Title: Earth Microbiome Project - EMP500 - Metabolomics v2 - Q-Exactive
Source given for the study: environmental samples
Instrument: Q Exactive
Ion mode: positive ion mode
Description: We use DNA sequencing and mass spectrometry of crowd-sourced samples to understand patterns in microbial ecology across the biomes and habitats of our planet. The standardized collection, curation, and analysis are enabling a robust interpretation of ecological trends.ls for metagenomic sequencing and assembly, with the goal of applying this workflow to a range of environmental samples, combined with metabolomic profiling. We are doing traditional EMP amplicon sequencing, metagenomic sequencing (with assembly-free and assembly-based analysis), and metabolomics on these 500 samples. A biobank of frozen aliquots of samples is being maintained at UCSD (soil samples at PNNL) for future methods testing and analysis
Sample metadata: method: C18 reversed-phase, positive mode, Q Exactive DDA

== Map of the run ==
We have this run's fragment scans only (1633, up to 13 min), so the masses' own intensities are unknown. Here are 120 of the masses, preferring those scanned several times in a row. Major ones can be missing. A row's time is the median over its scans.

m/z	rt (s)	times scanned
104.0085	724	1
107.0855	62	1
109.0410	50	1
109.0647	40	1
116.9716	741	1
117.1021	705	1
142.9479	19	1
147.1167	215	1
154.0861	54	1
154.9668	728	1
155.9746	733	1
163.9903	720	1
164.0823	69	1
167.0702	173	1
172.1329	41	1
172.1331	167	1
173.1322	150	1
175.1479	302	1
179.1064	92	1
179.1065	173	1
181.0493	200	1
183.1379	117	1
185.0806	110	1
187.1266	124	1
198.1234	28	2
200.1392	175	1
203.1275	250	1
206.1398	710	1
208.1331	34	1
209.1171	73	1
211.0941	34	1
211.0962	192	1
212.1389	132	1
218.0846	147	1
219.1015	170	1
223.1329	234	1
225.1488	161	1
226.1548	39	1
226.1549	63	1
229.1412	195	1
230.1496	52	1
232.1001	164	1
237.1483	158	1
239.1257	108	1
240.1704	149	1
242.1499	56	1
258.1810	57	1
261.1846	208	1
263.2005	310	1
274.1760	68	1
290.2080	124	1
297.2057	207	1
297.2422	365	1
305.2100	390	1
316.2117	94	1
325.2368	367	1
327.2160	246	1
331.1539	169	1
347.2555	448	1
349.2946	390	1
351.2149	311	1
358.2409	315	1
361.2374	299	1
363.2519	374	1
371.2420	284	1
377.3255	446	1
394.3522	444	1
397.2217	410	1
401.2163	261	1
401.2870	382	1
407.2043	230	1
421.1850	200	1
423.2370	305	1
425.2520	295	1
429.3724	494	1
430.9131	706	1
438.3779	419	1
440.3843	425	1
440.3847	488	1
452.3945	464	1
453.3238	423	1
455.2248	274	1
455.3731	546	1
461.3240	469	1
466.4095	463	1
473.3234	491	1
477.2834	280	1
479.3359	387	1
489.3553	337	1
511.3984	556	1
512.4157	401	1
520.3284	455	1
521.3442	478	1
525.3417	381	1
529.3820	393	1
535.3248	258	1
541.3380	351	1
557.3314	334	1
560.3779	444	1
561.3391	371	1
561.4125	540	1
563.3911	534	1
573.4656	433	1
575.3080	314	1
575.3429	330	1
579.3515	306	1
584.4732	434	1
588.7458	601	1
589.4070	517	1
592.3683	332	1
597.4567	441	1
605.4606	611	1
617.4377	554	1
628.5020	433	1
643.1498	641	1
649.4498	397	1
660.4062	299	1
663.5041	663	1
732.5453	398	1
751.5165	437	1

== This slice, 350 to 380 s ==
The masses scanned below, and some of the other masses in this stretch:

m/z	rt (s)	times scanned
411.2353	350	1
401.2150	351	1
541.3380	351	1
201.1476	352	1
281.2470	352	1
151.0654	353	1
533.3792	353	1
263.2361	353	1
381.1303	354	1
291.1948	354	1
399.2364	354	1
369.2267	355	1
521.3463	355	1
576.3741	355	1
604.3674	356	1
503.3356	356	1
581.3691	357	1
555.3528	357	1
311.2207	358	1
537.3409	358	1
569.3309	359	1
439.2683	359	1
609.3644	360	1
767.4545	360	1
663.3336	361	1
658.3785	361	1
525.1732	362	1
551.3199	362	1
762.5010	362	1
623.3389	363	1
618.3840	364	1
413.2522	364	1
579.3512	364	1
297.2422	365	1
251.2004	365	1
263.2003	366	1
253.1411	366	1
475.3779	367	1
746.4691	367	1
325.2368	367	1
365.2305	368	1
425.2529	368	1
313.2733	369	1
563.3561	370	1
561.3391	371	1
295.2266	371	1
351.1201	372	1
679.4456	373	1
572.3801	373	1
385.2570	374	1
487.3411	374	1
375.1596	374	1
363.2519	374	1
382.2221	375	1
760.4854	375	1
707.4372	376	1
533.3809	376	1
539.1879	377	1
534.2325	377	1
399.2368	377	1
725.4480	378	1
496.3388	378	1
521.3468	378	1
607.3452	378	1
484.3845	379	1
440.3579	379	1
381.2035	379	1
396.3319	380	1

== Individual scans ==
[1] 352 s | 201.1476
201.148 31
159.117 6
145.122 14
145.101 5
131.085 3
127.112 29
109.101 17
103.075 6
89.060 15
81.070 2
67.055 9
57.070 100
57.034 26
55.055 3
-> Ion formula C11H21O3+; adduct and structure open. (p = 1.00).
Fragment ions: 57.034: C3H5O+; 57.070: C4H9+; 67.055: C5H7+; 103.075: C5H11O2+ (C6H10O lost); 109.101: C8H13+ (C3H8O3 lost); 127.112: C8H15O+ (C3H6O2 lost); 145.122: C8H17O2+ (C3H4O lost); 201.148: precursor

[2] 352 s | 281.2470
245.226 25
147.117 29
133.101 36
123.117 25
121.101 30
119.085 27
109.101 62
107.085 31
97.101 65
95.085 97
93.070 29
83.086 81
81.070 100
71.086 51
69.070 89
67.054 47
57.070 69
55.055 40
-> Ion formula C18H33O2+; adduct and structure open. (p = 1.00). Likely class: Fatty Acyls.
Fragment ions: 55.055: C4H7+; 57.070: C4H9+; 67.054: C5H7+; 69.070: C5H9+; 71.086: C5H11+; 81.070: C6H9+; 83.086: C6H11+; 93.070: C7H9+; 95.085: C7H11+; 97.101: C7H13+; 107.085: C8H11+; 109.101: C8H13+; 119.085: C9H11+; 121.101: C9H13+; 123.117: C9H15+; 133.101: C10H13+; 147.117: C11H15+; 245.226: C18H29+ (2 H2O lost)

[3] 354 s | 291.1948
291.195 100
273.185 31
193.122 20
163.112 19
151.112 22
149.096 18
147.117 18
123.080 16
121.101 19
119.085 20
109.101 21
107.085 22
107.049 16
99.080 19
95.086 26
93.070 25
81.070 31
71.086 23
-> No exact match. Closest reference: FA 18:4 ([M+H]+ 277.2162), shifted by +13.9793 (+O -H2). Formula C18H26O3, [M+H]+. Reads as CH2 oxidized to a carbonyl. The formula is firmer than the structure.
Fragment ions: 71.086: C5H11+; 81.070: C6H9+; 93.070: C7H9+; 95.086: C7H11+; 99.080: C6H11O+; 107.049: C7H7O+; 107.085: C8H11+; 109.101: C8H13+; 119.085: C9H11+; 121.101: C9H13+; 123.080: C8H11O+; 147.117: C11H15+; 149.096: C10H13O+; 151.112: C10H15O+; 163.112: C11H15O+; 193.122: C12H17O2+ (C6H10O lost); 273.185: C18H25O2+ (H2O lost); 291.195: precursor

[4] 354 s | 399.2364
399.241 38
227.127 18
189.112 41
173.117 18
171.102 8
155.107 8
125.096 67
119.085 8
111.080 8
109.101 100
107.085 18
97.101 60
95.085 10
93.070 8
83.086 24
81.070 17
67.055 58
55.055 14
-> Ion formula C21H35O7+; adduct and structure open. Possibly formed in the source. (p = 0.94).
Fragment ions: 55.055: C4H7+; 67.055: C5H7+; 81.070: C6H9+; 83.086: C6H11+; 93.070: C7H9+; 95.085: C7H11+; 97.101: C7H13+; 107.085: C8H11+; 109.101: C8H13+; 111.080: C7H11O+; 119.085: C9H11+; 155.107: C9H15O2+; 171.102: C9H15O3+; 173.117: C9H17O3+; 189.112: C9H17O4+; 227.127: C12H19O4+; 399.241: precursor

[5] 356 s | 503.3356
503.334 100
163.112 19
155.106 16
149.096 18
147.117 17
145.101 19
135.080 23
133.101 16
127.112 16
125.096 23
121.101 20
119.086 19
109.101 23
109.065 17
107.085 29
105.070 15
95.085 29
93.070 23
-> Ion formula C30H47O6+; adduct and structure open. (p = 0.99).
Fragment ions: 93.070: C7H9+; 95.085: C7H11+; 105.070: C8H9+; 107.085: C8H11+; 109.065: C7H9O+; 109.101: C8H13+; 119.086: C9H11+; 121.101: C9H13+; 127.112: C8H15O+; 133.101: C10H13+; 135.080: C9H11O+; 145.101: C11H13+; 147.117: C11H15+; 149.096: C10H13O+; 155.106: C9H15O2+; 163.112: C11H15O+; 503.334: precursor

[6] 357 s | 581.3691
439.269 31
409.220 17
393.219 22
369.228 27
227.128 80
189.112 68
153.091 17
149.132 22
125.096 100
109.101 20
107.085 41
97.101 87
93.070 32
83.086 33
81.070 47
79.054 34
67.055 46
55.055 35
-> Ion formula C32H53O9+; adduct and structure open. (p = 0.99).
Fragment ions: 55.055: C4H7+; 67.055: C5H7+; 79.054: C6H7+; 81.070: C6H9+; 83.086: C6H11+; 93.070: C7H9+; 97.101: C7H13+; 107.085: C8H11+; 109.101: C8H13+; 149.132: C11H17+; 153.091: C9H13O2+; 189.112: C9H17O4+; 227.128: C12H19O4+; 369.228: C20H33O6+; 439.269: C24H39O7+

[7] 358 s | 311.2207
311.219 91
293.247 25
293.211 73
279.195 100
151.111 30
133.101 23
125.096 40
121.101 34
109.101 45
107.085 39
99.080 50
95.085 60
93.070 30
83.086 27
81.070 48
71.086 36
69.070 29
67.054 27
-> The ion is best explained as C18H31O4+.
Fragment ions: 67.054: C5H7+; 69.070: C5H9+; 71.086: C5H11+; 81.070: C6H9+; 83.086: C6H11+; 93.070: C7H9+; 95.085: C7H11+; 99.080: C6H11O+; 107.085: C8H11+; 109.101: C8H13+; 121.101: C9H13+; 133.101: C10H13+; 151.111: C10H15O+; 279.195: C17H27O3+ (CH4O lost); 293.211: C18H29O3+ (H2O lost); 311.219: precursor

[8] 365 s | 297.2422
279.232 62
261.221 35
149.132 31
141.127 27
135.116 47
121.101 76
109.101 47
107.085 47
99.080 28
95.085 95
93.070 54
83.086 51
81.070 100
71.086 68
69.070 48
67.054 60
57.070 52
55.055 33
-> Ion formula C18H33O3+; adduct and structure open. (p = 1.00).
Fragment ions: 55.055: C4H7+; 57.070: C4H9+; 67.054: C5H7+; 69.070: C5H9+; 71.086: C5H11+; 81.070: C6H9+; 83.086: C6H11+; 93.070: C7H9+; 95.085: C7H11+; 99.080: C6H11O+; 107.085: C8H11+; 109.101: C8H13+; 121.101: C9H13+; 135.116: C10H15+; 141.127: C9H17O+; 149.132: C11H17+; 261.221: C18H29O+ (2 H2O lost); 279.232: C18H31O2+ (H2O lost)

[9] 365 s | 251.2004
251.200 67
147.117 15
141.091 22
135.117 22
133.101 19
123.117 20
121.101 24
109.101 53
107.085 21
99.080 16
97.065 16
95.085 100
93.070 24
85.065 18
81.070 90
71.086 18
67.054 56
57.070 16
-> Ion formula C16H27O2+; adduct and structure open. (p = 1.00).
Fragment ions: 57.070: C4H9+; 67.054: C5H7+; 71.086: C5H11+; 81.070: C6H9+; 85.065: C5H9O+; 93.070: C7H9+; 95.085: C7H11+; 97.065: C6H9O+; 99.080: C6H11O+; 107.085: C8H11+; 109.101: C8H13+; 121.101: C9H13+; 123.117: C9H15+; 133.101: C10H13+; 135.117: C10H15+; 141.091: C8H13O2+; 147.117: C11H15+; 251.200: precursor

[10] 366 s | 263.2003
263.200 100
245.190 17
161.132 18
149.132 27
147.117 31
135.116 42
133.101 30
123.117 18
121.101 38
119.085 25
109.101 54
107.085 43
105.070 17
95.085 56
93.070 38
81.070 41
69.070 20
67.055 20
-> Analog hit: b-Caryophyllene oxide | C=C1CCC2OC2(C)CCC2C1CC2(C)C | [M+H]+ | delta +42.0106 | +C2H2O. Formula C17H26O2, [M+H]+. Suggests an acetyl group added. The scaffold is a hypothesis.
Fragment ions: 67.055: C5H7+; 69.070: C5H9+; 81.070: C6H9+; 93.070: C7H9+; 95.085: C7H11+; 105.070: C8H9+; 107.085: C8H11+; 109.101: C8H13+; 119.085: C9H11+; 121.101: C9H13+; 123.117: C9H15+; 133.101: C10H13+; 135.116: C10H15+; 147.117: C11H15+; 149.132: C11H17+; 161.132: C12H17+; 245.190: C17H25O+ (H2O lost); 263.200: precursor

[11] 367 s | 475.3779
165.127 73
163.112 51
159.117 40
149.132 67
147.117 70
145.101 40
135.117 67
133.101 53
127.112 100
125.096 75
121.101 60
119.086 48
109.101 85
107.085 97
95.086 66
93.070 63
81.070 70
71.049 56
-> Ion formula C30H51O4+; adduct and structure open. (p = 1.00). Likely class: Prenol lipids.
Fragment ions: 71.049: C4H7O+; 81.070: C6H9+; 93.070: C7H9+; 95.086: C7H11+; 107.085: C8H11+; 109.101: C8H13+; 119.086: C9H11+; 121.101: C9H13+; 127.112: C8H15O+; 133.101: C10H13+; 135.117: C10H15+; 145.101: C11H13+; 147.117: C11H15+; 149.132: C11H17+; 159.117: C12H15+; 163.112: C11H15O+; 165.127: C11H17O+

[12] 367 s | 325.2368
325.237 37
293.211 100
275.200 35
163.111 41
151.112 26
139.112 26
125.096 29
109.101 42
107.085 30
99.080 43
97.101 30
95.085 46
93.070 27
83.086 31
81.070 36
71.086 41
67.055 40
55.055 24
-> Level 3: related to FA 18:3;O, with +CH2O (+30.0106 Da). Formula C19H32O4, [M+H]+. Treat the relationship as a lead only.
Fragment ions: 55.055: C4H7+; 67.055: C5H7+; 71.086: C5H11+; 81.070: C6H9+; 83.086: C6H11+; 93.070: C7H9+; 95.085: C7H11+; 97.101: C7H13+; 99.080: C6H11O+; 107.085: C8H11+; 109.101: C8H13+; 139.112: C9H15O+; 151.112: C10H15O+; 163.111: C11H15O+; 325.237: precursor

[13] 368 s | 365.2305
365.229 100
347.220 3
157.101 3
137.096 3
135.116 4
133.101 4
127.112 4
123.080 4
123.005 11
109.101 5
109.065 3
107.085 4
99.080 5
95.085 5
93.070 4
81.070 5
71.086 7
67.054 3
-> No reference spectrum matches. Tentative formulas, best first: C19H34NaO5+ 0.11. Precursor loses H2O to 347.220. Small ions: 157.101 C12H13+, 137.096 C9H13O+, 135.116 C10H15+, 133.101 C10H13+, 127.112 C8H15O+, 123.080 C8H11O+, 109.101 C8H13+, 109.065 C7H9O+, 107.085 C8H11+, 99.080 C6H11O+, 95.085 C7H11+, 93.070 C7H9+, 81.070 C6H9+, 71.086 C5H11+, 67.054 C5H7+.

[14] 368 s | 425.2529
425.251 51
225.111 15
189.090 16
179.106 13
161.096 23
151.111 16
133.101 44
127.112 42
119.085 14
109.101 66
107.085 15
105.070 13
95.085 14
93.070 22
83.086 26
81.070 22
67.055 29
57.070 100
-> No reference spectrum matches. Tentative formulas, best first: C23H37O7+ 0.77. If C23H37O7+: fragment formulas: 189.090 C12H13O2+, 179.106 C11H15O2+, 161.096 C11H13O+, 151.111 C10H15O+, 133.101 C10H13+, 127.112 C8H15O+, 119.085 C9H11+, 109.101 C8H13+, 107.085 C8H11+, 105.070 C8H9+, 95.085 C7H11+, 93.070 C7H9+, 83.086 C6H11+, 81.070 C6H9+, 67.055 C5H7+, 57.070 C4H9+.

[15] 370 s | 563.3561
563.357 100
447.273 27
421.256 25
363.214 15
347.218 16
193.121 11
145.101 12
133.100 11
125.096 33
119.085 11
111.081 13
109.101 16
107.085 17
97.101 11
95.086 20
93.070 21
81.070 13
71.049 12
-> Ion formula probably C30H52NaO8+. The call may need more than this one scan. (p = 0.57).
Fragment ions: 71.049: C4H7O+; 81.070: C6H9+; 93.070: C7H9+; 95.086: C7H11+; 97.101: C7H13+; 107.085: C8H11+; 109.101: C8H13+; 111.081: C7H11O+; 119.085: C9H11+; 133.100: C10H13+; 145.101: C11H13+; 193.121: C10H18NaO2+; 347.218: C19H32NaO4+; 363.214: C19H32NaO5+; 421.256: C22H38NaO6+; 563.357: precursor

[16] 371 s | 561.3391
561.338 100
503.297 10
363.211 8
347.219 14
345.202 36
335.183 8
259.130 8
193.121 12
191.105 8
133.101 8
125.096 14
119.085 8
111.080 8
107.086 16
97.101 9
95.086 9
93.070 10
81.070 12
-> C30H50NaO8+; most likely C30H50O8 as [M+Na]+. No structure assigned. This scan alone may not settle the call. (p = 0.77).
Fragment ions: 81.070: C6H9+; 93.070: C7H9+; 95.086: C7H11+; 97.101: C7H13+; 107.086: C8H11+; 111.080: C7H11O+; 119.085: C9H11+; 133.101: C10H13+; 191.105: C10H16NaO2+; 259.130: C14H20NaO3+; 335.183: C17H28NaO5+; 345.202: C19H30NaO4+; 347.219: C19H32NaO4+; 503.297: C27H44NaO7+ (C3H6O lost); 561.338: precursor

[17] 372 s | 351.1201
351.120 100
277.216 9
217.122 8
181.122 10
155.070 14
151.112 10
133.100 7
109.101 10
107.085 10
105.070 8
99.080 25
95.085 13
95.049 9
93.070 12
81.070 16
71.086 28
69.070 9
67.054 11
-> C19H20NaO5+; most likely C19H20O5 as [M+Na]+. No structure assigned. This ion alone may not settle the call. (p = 0.81).
Fragment ions: 67.054: C5H7+; 69.070: C5H9+; 71.086: C5H11+; 81.070: C6H9+; 93.070: C7H9+; 95.049: C6H7O+; 95.085: C7H11+; 99.080: C6H11O+; 105.070: C8H9+; 107.085: C8H11+; 109.101: C8H13+; 133.100: C10H13+; 151.112: C10H15O+; 155.070: C8H11O3+; 181.122: C11H17O2+; 217.122: C14H17O2+; 351.120: precursor

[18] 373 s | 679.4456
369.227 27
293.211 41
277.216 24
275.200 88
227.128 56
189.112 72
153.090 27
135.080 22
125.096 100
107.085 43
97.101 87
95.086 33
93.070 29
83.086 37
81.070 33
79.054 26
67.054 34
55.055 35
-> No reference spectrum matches. Tentative formulas, best first: C44H59N2O4+ 0.11. Small ions: 135.080 C9H11O+, 107.085 C8H11+, 97.101 C7H13+, 95.086 C7H11+, 93.070 C7H9+, 83.086 C6H11+, 81.070 C6H9+, 79.054 C6H7+, 67.054 C5H7+.

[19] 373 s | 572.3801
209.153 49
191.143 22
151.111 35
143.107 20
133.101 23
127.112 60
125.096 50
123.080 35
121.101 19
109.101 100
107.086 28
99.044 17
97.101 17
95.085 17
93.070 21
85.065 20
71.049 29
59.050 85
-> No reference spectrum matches. Tentative formulas, best first: C30H54NO9+ 0.21. Small ions: 151.111 C10H15O+, 143.107 C8H15O2+, 133.101 C10H13+, 127.112 C8H15O+, 123.080 C8H11O+, 121.101 C9H13+, 109.101 C8H13+, 107.086 C8H11+, 99.044 C5H7O2+, 97.101 C7H13+, 95.085 C7H11+, 93.070 C7H9+, 85.065 C5H9O+, 71.049 C4H7O+, 59.050 C3H7O+.

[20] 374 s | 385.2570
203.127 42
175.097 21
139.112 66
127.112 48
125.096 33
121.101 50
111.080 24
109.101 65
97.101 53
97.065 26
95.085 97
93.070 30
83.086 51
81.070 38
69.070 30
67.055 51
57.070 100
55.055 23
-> Ion formula probably C21H37O6+. This ion alone may not settle the call. (p = 0.52).
Fragment ions: 55.055: C4H7+; 57.070: C4H9+; 67.055: C5H7+; 69.070: C5H9+; 81.070: C6H9+; 83.086: C6H11+; 93.070: C7H9+; 95.085: C7H11+; 97.065: C6H9O+; 97.101: C7H13+; 109.101: C8H13+; 111.080: C7H11O+; 121.101: C9H13+; 127.112: C8H15O+; 139.112: C9H15O+; 175.097: C8H15O4+; 203.127: C10H19O4+

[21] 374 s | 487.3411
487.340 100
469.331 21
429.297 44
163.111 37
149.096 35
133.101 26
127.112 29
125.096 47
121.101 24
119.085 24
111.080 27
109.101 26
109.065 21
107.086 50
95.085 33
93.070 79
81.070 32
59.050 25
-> Ion formula C30H47O5+; adduct and structure open. (p = 0.96).
Fragment ions: 59.050: C3H7O+; 81.070: C6H9+; 93.070: C7H9+; 95.085: C7H11+; 107.086: C8H11+; 109.065: C7H9O+; 109.101: C8H13+; 111.080: C7H11O+; 119.085: C9H11+; 121.101: C9H13+; 127.112: C8H15O+; 133.101: C10H13+; 149.096: C10H13O+; 163.111: C11H15O+; 469.331: C30H45O4+ (H2O lost); 487.340: precursor

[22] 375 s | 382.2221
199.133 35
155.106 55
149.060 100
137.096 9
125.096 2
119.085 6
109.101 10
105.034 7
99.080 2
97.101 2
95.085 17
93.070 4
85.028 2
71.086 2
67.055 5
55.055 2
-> C20H32NO6+; most likely C20H28O6 as [M+NH4]+. No structure assigned. (p = 0.99).
Fragment ions: 67.055: C5H7+; 93.070: C7H9+; 95.085: C7H11+; 105.034: C7H5O+; 109.101: C8H13+; 119.085: C9H11+; 137.096: C9H13O+; 149.060: C9H9O2+; 155.106: C9H15O2+; 199.133: C11H19O3+

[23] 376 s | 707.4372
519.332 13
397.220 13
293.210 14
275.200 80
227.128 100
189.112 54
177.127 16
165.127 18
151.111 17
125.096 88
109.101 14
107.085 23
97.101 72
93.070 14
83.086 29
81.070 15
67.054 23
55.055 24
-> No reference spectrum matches. Tentative formulas, best first: C39H63O11+ 0.23. Small ions: 165.127 C11H17O+, 151.111 C10H15O+, 109.101 C8H13+, 107.085 C8H11+, 97.101 C7H13+, 93.070 C7H9+, 83.086 C6H11+, 81.070 C6H9+, 67.054 C5H7+.

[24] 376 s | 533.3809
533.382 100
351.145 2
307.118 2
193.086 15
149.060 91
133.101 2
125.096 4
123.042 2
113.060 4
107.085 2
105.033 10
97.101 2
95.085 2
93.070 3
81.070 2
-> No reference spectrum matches. Tentative formulas, best first: C30H54NaO6+ 0.08.

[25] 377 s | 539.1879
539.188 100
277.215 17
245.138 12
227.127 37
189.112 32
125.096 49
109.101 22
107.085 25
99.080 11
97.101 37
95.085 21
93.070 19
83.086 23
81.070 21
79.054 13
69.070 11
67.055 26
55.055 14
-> Ion formula probably C27H32NaO10+. (p = 0.87). Likely class: Benzene and substituted derivatives. This ion alone may not settle the call.
Fragment ions: 55.055: C4H7+; 67.055: C5H7+; 69.070: C5H9+; 79.054: C6H7+; 81.070: C6H9+; 83.086: C6H11+; 93.070: C7H9+; 95.085: C7H11+; 97.101: C7H13+; 99.080: C6H11O+; 107.085: C8H11+; 109.101: C8H13+; 189.112: C9H17O4+; 227.127: C12H19O4+; 245.138: C12H21O5+; 539.188: precursor

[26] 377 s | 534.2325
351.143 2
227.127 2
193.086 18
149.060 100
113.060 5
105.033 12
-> C27H36NO10+; most likely C27H32O10 as [M+NH4]+. No structure assigned. (p = 0.94). Likely class: Benzene and substituted derivatives.
Fragment ions: 105.033: C7H5O+; 113.060: C6H9O2+; 149.060: C9H9O2+; 193.086: C11H13O3+
Ranked candidates for C27H32O10 [M+NH4]+: 0.17 O=C(CCCC(=O)OCCOCCOC(=O)c1ccccc1)OCCOCCOC(=O)c1ccccc1 (in silico); 0.03 CC(CC(=O)OCCOCCOC(=O)c1ccccc1)C(=O)OCCOCCOC(=O)c1ccccc1 (in silico); 0.80 not listed

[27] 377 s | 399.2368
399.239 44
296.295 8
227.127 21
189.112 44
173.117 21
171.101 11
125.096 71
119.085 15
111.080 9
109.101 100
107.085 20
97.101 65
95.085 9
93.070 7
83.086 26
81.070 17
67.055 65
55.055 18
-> C21H35O7+; most likely C21H34O7 as [M+H]+. No structure assigned. (p = 0.72).
Fragment ions: 55.055: C4H7+; 67.055: C5H7+; 81.070: C6H9+; 83.086: C6H11+; 93.070: C7H9+; 95.085: C7H11+; 97.101: C7H13+; 107.085: C8H11+; 109.101: C8H13+; 111.080: C7H11O+; 119.085: C9H11+; 171.101: C9H15O3+; 173.117: C9H17O3+; 189.112: C9H17O4+; 227.127: C12H19O4+; 399.239: precursor

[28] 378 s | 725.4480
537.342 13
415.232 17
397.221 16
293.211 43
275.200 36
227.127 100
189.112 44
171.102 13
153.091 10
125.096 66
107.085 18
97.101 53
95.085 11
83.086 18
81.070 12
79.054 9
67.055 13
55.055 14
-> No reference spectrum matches. Tentative formulas, best first: C39H65O12+ 0.17. Small ions: 171.102 C9H15O3+, 153.091 C9H13O2+, 107.085 C8H11+, 97.101 C7H13+, 95.085 C7H11+, 83.086 C6H11+, 81.070 C6H9+, 79.054 C6H7+, 67.055 C5H7+.

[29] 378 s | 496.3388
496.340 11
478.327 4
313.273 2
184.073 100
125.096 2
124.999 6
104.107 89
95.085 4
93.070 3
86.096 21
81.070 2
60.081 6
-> LPC 16:0, C24H50NO7P, [M+H]+; lysophosphatidylcholine by its class-specific fragments. Branching and the place of the chain on the backbone are not determined.
Fragment ions: 60.081: C3H10N+; 86.096: C5H12N+; 104.107: C5H14NO+; 124.999: C2H6O4P+; 184.073: C5H15NO4P+; 496.340: precursor

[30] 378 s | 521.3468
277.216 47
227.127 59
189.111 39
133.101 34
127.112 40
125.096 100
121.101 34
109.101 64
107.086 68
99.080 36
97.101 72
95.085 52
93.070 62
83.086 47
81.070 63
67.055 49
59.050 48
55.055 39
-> Ion formula probably C30H49O7+. (p = 0.63).
Fragment ions: 55.055: C4H7+; 59.050: C3H7O+; 67.055: C5H7+; 81.070: C6H9+; 83.086: C6H11+; 93.070: C7H9+; 95.085: C7H11+; 97.101: C7H13+; 99.080: C6H11O+; 107.086: C8H11+; 109.101: C8H13+; 121.101: C9H13+; 127.112: C8H15O+; 133.101: C10H13+; 189.111: C9H17O4+; 227.127: C12H19O4+; 277.216: C18H29O2+

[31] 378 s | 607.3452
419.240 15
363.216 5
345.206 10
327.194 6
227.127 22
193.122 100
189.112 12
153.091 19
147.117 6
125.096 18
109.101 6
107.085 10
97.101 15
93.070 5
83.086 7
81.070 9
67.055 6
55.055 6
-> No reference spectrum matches. Tentative formulas, best first: C33H51O10+ 0.54; C31H52NaO10+ 0.10. If C33H51O10+: fragment formulas: 363.216 C21H31O5+, 345.206 C21H29O4+, 327.194 C21H27O3+, 227.127 C12H19O4+, 193.122 C12H17O2+, 189.112 C9H17O4+, 153.091 C9H13O2+, 147.117 C11H15+, 109.101 C8H13+, 107.085 C8H11+, 97.101 C7H13+, 93.070 C7H9+, 83.086 C6H11+, 81.070 C6H9+, 67.055 C5H7+, 55.055 C4H7+.

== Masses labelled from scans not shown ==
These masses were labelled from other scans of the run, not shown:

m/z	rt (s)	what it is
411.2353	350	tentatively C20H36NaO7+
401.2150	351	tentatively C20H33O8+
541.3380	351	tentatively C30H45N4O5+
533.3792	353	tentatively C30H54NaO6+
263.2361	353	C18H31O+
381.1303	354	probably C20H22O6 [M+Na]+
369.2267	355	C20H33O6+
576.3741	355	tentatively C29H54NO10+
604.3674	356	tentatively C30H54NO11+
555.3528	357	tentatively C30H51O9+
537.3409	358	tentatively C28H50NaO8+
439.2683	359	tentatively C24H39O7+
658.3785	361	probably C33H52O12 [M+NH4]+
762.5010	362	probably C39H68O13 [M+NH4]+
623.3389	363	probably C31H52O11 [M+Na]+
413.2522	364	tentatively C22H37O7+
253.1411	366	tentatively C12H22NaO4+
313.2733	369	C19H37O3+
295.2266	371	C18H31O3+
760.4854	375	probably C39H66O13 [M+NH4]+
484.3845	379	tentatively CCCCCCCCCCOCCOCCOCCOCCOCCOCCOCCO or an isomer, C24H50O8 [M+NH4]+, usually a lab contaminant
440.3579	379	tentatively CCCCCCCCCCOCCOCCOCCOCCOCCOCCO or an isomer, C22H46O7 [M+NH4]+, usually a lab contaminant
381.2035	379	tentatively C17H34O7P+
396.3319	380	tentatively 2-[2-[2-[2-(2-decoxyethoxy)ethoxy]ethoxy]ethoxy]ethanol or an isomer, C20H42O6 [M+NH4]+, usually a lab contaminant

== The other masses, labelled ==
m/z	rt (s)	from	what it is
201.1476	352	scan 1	C11H21O3+
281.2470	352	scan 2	C18H33O2+
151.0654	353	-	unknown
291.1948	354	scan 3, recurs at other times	probably C18H26O3 [M+H]+ (perhaps background, or a peak's tail)
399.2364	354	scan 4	C21H35O7+
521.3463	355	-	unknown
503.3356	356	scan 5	C30H47O6+
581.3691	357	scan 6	C32H53O9+
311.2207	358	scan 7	C18H31O4+
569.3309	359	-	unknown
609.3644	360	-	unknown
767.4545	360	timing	probably [M+Na]+ of the molecule that gives 762.5010 (C39H68O13)
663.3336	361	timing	probably [M+Na]+ of the molecule that gives 658.3785 (C33H52O12)
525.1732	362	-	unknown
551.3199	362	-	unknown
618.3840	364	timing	probably [M+NH4]+ of the molecule that gives 623.3389 (C31H52O11)
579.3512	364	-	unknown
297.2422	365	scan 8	C18H33O3+
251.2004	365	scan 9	C16H27O2+
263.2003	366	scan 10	probably C17H26O2 [M+H]+
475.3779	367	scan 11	C30H51O4+
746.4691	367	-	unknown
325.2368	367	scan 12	probably C19H32O4 [M+H]+
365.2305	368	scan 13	unknown
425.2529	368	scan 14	unknown
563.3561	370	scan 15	tentatively C30H52NaO8+
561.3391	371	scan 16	probably C30H50O8 [M+Na]+
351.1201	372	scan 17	probably C19H20O5 [M+Na]+
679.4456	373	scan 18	unknown
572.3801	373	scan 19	unknown
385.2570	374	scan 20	tentatively C21H37O6+
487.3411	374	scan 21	C30H47O5+
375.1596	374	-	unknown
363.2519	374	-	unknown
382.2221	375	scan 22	probably C20H28O6 [M+NH4]+
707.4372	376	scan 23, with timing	probably [M+H-2H2O]+ of the molecule that gives 760.4854 (C39H66O13)
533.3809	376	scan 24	unknown
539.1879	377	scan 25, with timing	probably [M+Na]+ of the molecule that gives 534.2325 (C27H32O10)
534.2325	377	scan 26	probably C27H32O10 [M+NH4]+
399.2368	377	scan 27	probably C21H34O7 [M+H]+
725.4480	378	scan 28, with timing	probably [M+H-H2O]+ of the molecule that gives 760.4854 (C39H66O13)
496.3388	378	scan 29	LPC 16:0, C24H50NO7P [M+H]+
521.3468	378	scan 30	tentatively C30H49O7+
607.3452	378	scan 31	unknown

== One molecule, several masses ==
- At 361 s, 2 masses probably come from one molecule, C33H52O12: 658.3785 [M+NH4]+ and 663.3336 [M+Na]+.
- At 362 s, 2 masses probably come from one molecule, C39H68O13: 762.5010 [M+NH4]+ and 767.4545 [M+Na]+.
- At 363 s, 2 masses probably come from one molecule, C31H52O11: 623.3389 [M+Na]+ and 618.3840 [M+NH4]+.
- At 375 s, 3 masses probably come from one molecule, C39H66O13: 760.4854 [M+NH4]+, 725.4480 [M+H-H2O]+ and 707.4372 [M+H-2H2O]+.
- At 377 s, 2 masses probably come from one molecule, C27H32O10: 534.2325 [M+NH4]+ and 539.1879 [M+Na]+.